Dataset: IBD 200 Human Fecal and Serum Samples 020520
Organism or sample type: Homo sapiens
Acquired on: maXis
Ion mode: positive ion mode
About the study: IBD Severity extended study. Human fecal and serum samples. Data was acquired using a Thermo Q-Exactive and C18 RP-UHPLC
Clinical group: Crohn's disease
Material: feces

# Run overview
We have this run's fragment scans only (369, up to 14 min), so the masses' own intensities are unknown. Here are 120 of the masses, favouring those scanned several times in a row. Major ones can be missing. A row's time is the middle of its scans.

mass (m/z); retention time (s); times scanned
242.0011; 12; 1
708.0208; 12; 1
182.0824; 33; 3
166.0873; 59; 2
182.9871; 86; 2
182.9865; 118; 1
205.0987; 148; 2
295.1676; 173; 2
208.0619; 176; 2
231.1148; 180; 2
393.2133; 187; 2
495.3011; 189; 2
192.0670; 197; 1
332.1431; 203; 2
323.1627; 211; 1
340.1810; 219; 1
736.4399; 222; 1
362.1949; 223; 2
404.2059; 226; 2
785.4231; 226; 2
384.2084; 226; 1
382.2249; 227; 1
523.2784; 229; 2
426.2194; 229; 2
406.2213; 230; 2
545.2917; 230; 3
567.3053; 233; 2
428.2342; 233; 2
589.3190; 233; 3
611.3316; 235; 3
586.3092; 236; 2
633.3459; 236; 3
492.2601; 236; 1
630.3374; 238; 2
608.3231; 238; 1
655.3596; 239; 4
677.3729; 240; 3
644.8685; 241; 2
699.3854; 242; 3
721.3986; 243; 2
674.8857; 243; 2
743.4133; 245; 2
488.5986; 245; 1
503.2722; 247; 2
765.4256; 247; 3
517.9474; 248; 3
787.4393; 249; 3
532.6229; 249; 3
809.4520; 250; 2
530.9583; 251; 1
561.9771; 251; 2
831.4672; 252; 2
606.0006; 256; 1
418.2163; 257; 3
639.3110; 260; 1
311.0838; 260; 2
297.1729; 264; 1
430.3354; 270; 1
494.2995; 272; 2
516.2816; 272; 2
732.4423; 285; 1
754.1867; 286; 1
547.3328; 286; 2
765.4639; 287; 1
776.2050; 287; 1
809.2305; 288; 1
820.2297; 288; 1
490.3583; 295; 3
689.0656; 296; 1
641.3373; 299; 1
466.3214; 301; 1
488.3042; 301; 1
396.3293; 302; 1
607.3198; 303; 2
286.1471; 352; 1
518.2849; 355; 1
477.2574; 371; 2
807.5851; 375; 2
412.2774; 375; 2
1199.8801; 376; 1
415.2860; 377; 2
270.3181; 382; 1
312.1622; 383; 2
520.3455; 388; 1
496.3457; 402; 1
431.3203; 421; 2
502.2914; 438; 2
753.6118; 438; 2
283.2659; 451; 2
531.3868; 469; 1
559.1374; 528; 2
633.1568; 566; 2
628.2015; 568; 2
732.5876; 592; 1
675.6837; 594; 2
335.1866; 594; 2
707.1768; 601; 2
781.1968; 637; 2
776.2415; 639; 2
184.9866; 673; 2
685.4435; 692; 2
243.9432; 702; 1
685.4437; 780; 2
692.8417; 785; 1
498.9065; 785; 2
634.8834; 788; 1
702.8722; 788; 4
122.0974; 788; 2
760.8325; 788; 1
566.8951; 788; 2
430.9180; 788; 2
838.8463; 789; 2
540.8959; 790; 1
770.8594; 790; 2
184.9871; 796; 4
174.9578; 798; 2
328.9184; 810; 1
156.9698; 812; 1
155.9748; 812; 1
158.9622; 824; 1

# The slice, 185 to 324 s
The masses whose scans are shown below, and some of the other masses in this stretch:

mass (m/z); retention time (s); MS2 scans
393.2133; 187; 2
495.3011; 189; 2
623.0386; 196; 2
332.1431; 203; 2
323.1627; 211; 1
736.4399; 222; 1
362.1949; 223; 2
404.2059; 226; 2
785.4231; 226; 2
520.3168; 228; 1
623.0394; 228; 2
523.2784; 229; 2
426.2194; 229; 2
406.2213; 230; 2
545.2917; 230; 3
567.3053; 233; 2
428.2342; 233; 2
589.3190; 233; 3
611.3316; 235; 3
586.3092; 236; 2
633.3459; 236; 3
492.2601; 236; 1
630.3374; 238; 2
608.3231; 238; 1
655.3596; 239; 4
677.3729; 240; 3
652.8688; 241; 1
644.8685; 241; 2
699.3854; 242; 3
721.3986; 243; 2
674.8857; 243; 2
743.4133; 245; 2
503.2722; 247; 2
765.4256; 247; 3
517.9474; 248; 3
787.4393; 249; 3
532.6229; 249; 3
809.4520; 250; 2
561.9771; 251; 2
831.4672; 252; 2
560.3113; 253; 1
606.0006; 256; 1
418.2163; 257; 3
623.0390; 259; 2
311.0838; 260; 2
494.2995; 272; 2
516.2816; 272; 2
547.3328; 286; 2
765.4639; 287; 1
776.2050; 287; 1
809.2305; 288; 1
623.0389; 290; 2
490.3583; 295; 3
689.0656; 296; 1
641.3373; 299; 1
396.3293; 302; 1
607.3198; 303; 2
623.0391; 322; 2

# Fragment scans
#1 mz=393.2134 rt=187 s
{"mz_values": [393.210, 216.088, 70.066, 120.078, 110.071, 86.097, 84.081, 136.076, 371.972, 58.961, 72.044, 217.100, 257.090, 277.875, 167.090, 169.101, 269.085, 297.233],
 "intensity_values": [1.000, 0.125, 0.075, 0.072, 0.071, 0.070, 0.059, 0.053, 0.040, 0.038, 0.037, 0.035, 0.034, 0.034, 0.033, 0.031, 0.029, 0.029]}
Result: C19H29N4O5+; most likely C19H28N4O5 as [M+H]+. No structure assigned. Estimated probability 0.86. Likely class: Polypeptides. A better scan would help confirm this.
Annotated peaks: 70.066 C4H8N+; 72.044 C3H6NO+; 84.081 C5H10N+; 86.097 C5H12N+; 110.071 C5H8N3+; 136.076 C8H10NO+; 169.101 C13H13+; 217.100 C17H13+; 257.090 C9H13N4O5+ loss of C10H16; 269.085 C10H13N4O5+ loss of C9H16; 393.210 C19H29N4O5+ (precursor)

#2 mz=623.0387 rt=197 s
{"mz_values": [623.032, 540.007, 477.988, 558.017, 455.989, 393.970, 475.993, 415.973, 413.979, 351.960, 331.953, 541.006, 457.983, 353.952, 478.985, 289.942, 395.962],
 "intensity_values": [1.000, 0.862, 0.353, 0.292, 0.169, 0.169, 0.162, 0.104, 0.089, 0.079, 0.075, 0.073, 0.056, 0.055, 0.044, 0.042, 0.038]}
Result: Reads as inorganic or metal-containing ion. A better scan would help confirm this. Estimated probability 0.78.

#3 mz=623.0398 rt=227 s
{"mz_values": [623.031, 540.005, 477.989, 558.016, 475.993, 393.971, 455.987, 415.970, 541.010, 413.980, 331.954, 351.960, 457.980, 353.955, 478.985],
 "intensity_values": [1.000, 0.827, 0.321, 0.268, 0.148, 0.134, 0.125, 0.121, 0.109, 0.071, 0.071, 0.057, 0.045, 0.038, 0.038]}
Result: Reads as inorganic or metal-containing ion. A better scan would help confirm this. Estimated probability 0.77.

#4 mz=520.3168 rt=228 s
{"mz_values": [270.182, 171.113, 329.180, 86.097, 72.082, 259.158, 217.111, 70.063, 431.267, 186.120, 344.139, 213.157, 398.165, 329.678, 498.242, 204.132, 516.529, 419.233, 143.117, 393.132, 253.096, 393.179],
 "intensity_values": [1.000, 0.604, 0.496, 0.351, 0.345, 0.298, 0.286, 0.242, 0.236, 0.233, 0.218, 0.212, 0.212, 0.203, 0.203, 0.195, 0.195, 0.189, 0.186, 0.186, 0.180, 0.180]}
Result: Low-mass fragments fit 86.097 C5H12N+, 72.082 C4H10N+, 70.063 C4H8N+. Possible markers: 86.097 (leucine or isoleucine immonium), 70.063 (proline immonium).

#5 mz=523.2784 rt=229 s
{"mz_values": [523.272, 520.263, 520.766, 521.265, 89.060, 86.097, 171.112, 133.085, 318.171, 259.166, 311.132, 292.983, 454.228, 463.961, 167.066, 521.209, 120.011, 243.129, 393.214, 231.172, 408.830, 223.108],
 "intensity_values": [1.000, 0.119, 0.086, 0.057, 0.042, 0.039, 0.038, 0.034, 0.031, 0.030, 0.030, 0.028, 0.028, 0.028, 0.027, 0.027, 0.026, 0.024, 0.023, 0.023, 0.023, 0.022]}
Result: Low-mass fragments fit 89.060 C4H9O2+, 86.097 C5H12N+. Possible markers: 89.060 (polyethylene glycol unit), 86.097 (leucine or isoleucine immonium).

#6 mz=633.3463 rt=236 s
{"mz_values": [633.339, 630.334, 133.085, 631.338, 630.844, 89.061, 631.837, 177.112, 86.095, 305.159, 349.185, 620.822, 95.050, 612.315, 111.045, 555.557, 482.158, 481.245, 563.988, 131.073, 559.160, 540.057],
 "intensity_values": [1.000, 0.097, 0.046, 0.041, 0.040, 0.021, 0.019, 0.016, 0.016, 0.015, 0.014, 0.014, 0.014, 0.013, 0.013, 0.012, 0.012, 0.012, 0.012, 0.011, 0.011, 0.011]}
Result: Low-mass fragments fit 89.061 C4H9O2+, 86.095 C5H12N+. Possible markers: 89.061 (polyethylene glycol unit), 86.095 (leucine or isoleucine immonium).

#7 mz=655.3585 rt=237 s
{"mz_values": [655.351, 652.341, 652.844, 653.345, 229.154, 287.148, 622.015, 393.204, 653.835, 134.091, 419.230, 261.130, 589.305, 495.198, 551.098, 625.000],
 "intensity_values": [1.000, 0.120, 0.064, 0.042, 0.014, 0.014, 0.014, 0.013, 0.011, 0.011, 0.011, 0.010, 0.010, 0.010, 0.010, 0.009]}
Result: Ion formula probably C30H55O15+. A better scan would help confirm this.

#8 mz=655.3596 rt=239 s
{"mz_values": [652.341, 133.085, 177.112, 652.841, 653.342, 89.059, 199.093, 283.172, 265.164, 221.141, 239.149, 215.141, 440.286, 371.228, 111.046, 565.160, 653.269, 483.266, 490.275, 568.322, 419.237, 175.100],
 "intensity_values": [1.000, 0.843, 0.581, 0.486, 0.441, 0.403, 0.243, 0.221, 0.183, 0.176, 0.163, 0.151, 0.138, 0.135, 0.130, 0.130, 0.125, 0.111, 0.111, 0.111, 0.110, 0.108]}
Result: Ion formula probably C30H55O15+. A better scan would help confirm this. Estimated probability 0.72.
Annotated peaks: 89.059 C4H9O2+; 111.046 C6H7O2+; 133.085 C6H13O3+; 177.112 C8H17O4+; 215.141 C15H19O+; 239.149 C10H23O6+; 265.164 C12H25O6+; 283.172 C12H27O7+; 371.228 C16H35O9+

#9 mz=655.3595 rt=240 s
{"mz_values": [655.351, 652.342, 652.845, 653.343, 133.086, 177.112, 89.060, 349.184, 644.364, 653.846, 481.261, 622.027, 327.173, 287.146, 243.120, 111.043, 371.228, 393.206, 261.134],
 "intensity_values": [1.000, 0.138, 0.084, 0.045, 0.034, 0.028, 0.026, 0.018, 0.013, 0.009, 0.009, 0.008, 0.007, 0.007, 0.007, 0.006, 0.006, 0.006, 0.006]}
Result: Ion formula probably C30H55O15+. A better scan would help confirm this.

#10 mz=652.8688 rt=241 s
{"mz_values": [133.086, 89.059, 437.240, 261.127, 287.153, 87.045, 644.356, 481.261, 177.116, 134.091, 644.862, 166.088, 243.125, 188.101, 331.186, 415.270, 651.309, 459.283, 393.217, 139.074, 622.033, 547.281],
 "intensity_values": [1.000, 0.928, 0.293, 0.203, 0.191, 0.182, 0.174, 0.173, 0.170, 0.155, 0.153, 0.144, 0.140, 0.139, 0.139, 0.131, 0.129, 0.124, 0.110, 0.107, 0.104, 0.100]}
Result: Low-mass fragments fit 89.059 C4H9O2+, 87.045 C4H7O2+. Possible markers: 89.059 (polyethylene glycol unit).

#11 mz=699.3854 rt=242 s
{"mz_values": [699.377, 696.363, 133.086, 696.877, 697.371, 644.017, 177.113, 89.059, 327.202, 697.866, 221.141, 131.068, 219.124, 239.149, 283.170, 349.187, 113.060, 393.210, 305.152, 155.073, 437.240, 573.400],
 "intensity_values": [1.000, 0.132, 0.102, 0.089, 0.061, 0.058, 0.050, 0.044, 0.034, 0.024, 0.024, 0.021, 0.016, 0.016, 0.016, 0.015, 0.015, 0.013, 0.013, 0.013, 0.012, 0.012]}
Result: Low-mass fragments fit 89.059 C4H9O2+. Possible markers: 89.059 (polyethylene glycol unit).

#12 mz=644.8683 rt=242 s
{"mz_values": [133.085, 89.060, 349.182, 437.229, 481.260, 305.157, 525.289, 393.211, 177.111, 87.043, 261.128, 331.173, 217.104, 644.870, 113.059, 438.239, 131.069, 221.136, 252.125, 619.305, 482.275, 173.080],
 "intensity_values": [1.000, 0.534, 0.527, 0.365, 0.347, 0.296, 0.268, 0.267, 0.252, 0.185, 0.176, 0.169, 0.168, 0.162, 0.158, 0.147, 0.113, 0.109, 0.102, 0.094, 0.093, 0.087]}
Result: Low-mass fragments fit 89.060 C4H9O2+, 87.043 C4H7O2+. Possible markers: 89.060 (polyethylene glycol unit).

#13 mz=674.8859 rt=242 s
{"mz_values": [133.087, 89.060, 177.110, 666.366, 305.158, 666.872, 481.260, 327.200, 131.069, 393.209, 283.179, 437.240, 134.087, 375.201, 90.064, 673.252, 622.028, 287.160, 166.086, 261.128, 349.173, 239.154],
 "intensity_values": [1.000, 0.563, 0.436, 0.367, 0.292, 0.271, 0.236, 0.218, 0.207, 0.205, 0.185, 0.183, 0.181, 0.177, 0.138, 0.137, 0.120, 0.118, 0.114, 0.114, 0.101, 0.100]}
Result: Low-mass fragments fit 89.060 C4H9O2+. Possible markers: 89.060 (polyethylene glycol unit).

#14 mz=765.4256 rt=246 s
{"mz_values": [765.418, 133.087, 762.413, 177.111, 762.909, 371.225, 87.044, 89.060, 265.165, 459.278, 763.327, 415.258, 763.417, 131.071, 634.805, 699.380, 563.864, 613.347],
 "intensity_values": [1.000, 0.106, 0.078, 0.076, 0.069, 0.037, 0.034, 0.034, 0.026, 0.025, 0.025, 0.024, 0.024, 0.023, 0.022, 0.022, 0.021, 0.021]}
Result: Low-mass fragments fit 89.060 C4H9O2+, 87.044 C4H7O2+. Possible markers: 89.060 (polyethylene glycol unit).

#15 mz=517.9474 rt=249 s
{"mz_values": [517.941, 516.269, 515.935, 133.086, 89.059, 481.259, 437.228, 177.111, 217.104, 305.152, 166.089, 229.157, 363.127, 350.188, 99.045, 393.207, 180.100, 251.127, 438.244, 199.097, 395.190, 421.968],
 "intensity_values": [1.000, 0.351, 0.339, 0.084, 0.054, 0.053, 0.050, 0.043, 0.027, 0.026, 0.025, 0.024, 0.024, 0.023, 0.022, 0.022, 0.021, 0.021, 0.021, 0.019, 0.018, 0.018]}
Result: Low-mass fragments fit 99.045 C5H7O2+, 89.059 C4H9O2+. Possible markers: 89.059 (polyethylene glycol unit).

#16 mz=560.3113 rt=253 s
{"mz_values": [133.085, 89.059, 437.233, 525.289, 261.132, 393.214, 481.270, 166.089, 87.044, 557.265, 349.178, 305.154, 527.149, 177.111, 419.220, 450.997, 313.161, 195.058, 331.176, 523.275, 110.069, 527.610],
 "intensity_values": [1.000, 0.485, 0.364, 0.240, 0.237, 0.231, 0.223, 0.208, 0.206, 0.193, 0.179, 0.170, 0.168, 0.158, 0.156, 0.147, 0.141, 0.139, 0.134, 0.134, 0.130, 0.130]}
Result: Low-mass fragments fit 89.059 C4H9O2+, 87.044 C4H7O2+. Possible markers: 89.059 (polyethylene glycol unit).

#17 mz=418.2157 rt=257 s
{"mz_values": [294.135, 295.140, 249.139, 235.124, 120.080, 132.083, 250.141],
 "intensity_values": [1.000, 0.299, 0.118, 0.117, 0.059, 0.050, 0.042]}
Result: Tentative formulas, best first: C25H28N3O3+, score 0.29.

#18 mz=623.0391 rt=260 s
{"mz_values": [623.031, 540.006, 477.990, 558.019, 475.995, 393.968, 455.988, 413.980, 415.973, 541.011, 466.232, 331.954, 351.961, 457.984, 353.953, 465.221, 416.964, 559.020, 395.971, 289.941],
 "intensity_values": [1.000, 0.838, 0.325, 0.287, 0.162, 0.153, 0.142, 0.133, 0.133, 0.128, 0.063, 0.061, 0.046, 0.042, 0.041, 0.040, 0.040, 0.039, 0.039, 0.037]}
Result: Reads as inorganic or metal-containing ion. A better scan would help confirm this. Estimated probability 0.78.

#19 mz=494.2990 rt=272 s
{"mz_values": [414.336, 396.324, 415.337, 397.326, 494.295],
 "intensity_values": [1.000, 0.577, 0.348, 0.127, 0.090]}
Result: C27H44NO5S+; most likely C27H43NO5S as [M+H]+. No structure assigned. Estimated probability 0.81.
Annotated peaks: 396.324 C27H42NO+ loss of H2O4S; 414.336 C27H44NO2+ loss of SO3; 494.295 C27H44NO5S+ (precursor)

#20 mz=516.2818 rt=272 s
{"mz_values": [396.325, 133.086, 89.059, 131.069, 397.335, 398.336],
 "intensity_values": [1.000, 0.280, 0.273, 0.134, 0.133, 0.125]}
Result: Appears at about the same time as scan 19, and the two masses fit one molecule, C27H43NO5S, as [M+H]+ there and [M+Na]+ here. The ion is then C27H43NNaO5S+.
Annotated peaks: 131.069 C6H11O3+; 396.325 C25H43NNaO+ loss of C2O4S

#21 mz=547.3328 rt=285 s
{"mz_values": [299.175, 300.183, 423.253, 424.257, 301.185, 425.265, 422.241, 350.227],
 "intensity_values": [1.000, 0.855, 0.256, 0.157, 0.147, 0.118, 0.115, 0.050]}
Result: C32H43N4O4+; most likely C32H42N4O4 as [M+H]+. No structure assigned. Estimated probability 0.80.
Annotated peaks: 422.241 C25H32N3O3+ loss of C7H11NO; 423.253 C27H35O4+ loss of C5H8N4; 424.257 C25H34N3O3+ loss of C7H9NO

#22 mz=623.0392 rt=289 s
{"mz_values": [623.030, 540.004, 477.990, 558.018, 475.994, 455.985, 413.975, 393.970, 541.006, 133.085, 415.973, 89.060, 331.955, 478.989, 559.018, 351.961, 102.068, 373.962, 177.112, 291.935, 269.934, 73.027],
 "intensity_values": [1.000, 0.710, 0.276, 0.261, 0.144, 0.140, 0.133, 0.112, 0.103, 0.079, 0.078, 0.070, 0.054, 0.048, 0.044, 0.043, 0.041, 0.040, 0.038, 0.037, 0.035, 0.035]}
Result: Reads as inorganic or metal-containing ion. A better scan would help confirm this. Estimated probability 0.78.

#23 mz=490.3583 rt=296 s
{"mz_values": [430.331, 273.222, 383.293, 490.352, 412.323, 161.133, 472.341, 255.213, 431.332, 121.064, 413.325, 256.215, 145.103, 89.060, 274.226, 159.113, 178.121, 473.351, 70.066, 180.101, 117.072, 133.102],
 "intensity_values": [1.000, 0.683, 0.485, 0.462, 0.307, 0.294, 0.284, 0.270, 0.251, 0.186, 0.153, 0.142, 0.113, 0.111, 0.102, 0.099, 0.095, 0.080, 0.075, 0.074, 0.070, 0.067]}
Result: Ion formula probably C29H48NO5+. A better scan would help confirm this. Estimated probability 0.56.
Annotated peaks: 70.066 C4H8N+; 121.064 C8H9O+; 133.102 C10H13+; 161.133 C12H17+; 178.121 C11H16NO+; 180.101 C10H14NO2+; 255.213 C19H27+; 273.222 C19H29O+; 383.293 C26H39O2+ loss of C3H9NO3; 412.323 C27H42NO2+ loss of C2H6O3; 430.331 C27H44NO3+ loss of C2H4O2; 472.341 C29H46NO4+ loss of H2O; 490.352 C29H48NO5+ (precursor)

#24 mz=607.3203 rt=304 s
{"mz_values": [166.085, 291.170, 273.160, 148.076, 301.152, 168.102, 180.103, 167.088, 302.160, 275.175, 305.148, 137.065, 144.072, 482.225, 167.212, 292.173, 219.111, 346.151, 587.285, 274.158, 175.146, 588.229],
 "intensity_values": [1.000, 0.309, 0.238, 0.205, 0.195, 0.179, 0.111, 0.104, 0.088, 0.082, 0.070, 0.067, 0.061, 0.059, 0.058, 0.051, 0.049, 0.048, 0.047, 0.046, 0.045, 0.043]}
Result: Ion formula probably C33H43N4O7+. Estimated probability 0.88. Likely class: Tetrapyrroles and derivatives.
Annotated peaks: 148.076 C9H10NO+; 166.085 C9H12NO2+; 168.102 C9H14NO2+; 175.146 C13H19+; 180.103 C10H14NO2+; 273.160 C16H21N2O2+; 274.158 C20H20N+; 275.175 C16H23N2O2+; 291.170 C16H23N2O3+; 302.160 C14H24NO6+; 482.225 C26H32N3O6+ loss of C7H11NO

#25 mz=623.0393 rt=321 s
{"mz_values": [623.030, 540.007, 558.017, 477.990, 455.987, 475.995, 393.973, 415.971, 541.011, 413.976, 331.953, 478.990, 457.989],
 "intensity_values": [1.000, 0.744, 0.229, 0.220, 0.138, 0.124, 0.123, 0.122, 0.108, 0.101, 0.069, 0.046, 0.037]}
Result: Reads as inorganic or metal-containing ion. A better scan would help confirm this. Estimated probability 0.76.

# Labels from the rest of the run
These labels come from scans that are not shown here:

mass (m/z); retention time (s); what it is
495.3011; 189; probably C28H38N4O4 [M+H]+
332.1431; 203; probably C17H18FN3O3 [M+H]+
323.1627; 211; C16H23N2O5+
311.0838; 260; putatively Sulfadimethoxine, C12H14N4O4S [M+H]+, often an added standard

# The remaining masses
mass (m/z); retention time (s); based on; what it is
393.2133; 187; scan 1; probably C19H28N4O5 [M+H]+
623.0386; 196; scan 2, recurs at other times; probably an inorganic or metal-containing ion (perhaps background, or a peak's tail)
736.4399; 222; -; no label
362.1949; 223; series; likely an ethoxylated polymer, one of a series with steps of C2H4O
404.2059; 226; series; likely an ethoxylated polymer, one of a series with steps of C2H4O
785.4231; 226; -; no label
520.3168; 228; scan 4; no label
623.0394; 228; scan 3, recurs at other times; probably an inorganic or metal-containing ion (perhaps background, or a peak's tail)
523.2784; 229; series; likely an ethoxylated polymer, one of a series with steps of C2H4O
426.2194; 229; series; likely an ethoxylated polymer, one of a series with steps of C2H4O
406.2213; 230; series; likely an ethoxylated polymer, one of a series with steps of C2H4O
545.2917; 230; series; likely an ethoxylated polymer, one of a series with steps of C2H4O
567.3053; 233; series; likely an ethoxylated polymer, one of a series with steps of C2H4O
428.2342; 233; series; likely an ethoxylated polymer, one of a series with steps of C2H4O
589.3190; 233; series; likely an ethoxylated polymer, one of a series with steps of C2H4O
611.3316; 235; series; likely an ethoxylated polymer, one of a series with steps of C2H4O
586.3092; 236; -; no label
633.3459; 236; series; likely an ethoxylated polymer, one of a series with steps of C2H4O
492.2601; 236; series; likely an ethoxylated polymer, one of a series with steps of C2H4O
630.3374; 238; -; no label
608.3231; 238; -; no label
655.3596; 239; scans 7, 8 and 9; tentatively C30H55O15+, in a PEG-type series, so probably a contaminant
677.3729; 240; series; likely an ethoxylated polymer, one of a series with steps of C2H4O
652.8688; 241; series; likely an ethoxylated polymer, one of a series with steps of C2H4O
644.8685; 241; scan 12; no label
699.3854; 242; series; likely an ethoxylated polymer, one of a series with steps of C2H4O
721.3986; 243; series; likely an ethoxylated polymer, one of a series with steps of C2H4O
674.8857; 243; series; likely an ethoxylated polymer, one of a series with steps of C2H4O
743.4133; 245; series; likely an ethoxylated polymer, one of a series with steps of C2H4O
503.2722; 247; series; likely an ethoxylated polymer, one of a series with steps of C2H4O
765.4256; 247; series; likely an ethoxylated polymer, one of a series with steps of C2H4O
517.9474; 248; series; likely an ethoxylated polymer, one of a series with steps of C2H4O
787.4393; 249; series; likely an ethoxylated polymer, one of a series with steps of C2H4O
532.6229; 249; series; likely an ethoxylated polymer, one of a series with steps of C2H4O
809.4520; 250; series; likely an ethoxylated polymer, one of a series with steps of C2H4O
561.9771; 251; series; likely an ethoxylated polymer, one of a series with steps of C2H4O
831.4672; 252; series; likely an ethoxylated polymer, one of a series with steps of C2H4O
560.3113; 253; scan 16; no label
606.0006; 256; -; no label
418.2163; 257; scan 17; no label
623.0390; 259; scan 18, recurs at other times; probably an inorganic or metal-containing ion (perhaps background, or a peak's tail)
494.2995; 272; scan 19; probably C27H43NO5S [M+H]+
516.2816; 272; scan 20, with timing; probably [M+Na]+ of the molecule that gives 494.2995 (C27H43NO5S)
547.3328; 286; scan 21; probably C32H42N4O4 [M+H]+
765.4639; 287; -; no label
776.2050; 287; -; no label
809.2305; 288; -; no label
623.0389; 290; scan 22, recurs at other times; probably an inorganic or metal-containing ion (perhaps background, or a peak's tail)
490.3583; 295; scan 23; tentatively C29H48NO5+
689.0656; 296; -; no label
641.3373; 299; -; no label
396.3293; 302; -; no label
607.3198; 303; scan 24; tentatively C33H43N4O7+
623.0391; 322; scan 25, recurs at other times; probably an inorganic or metal-containing ion (perhaps background, or a peak's tail)

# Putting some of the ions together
- At 272 s, 2 masses probably come from one molecule, C27H43NO5S: 494.2995 [M+H]+ and 516.2816 [M+Na]+.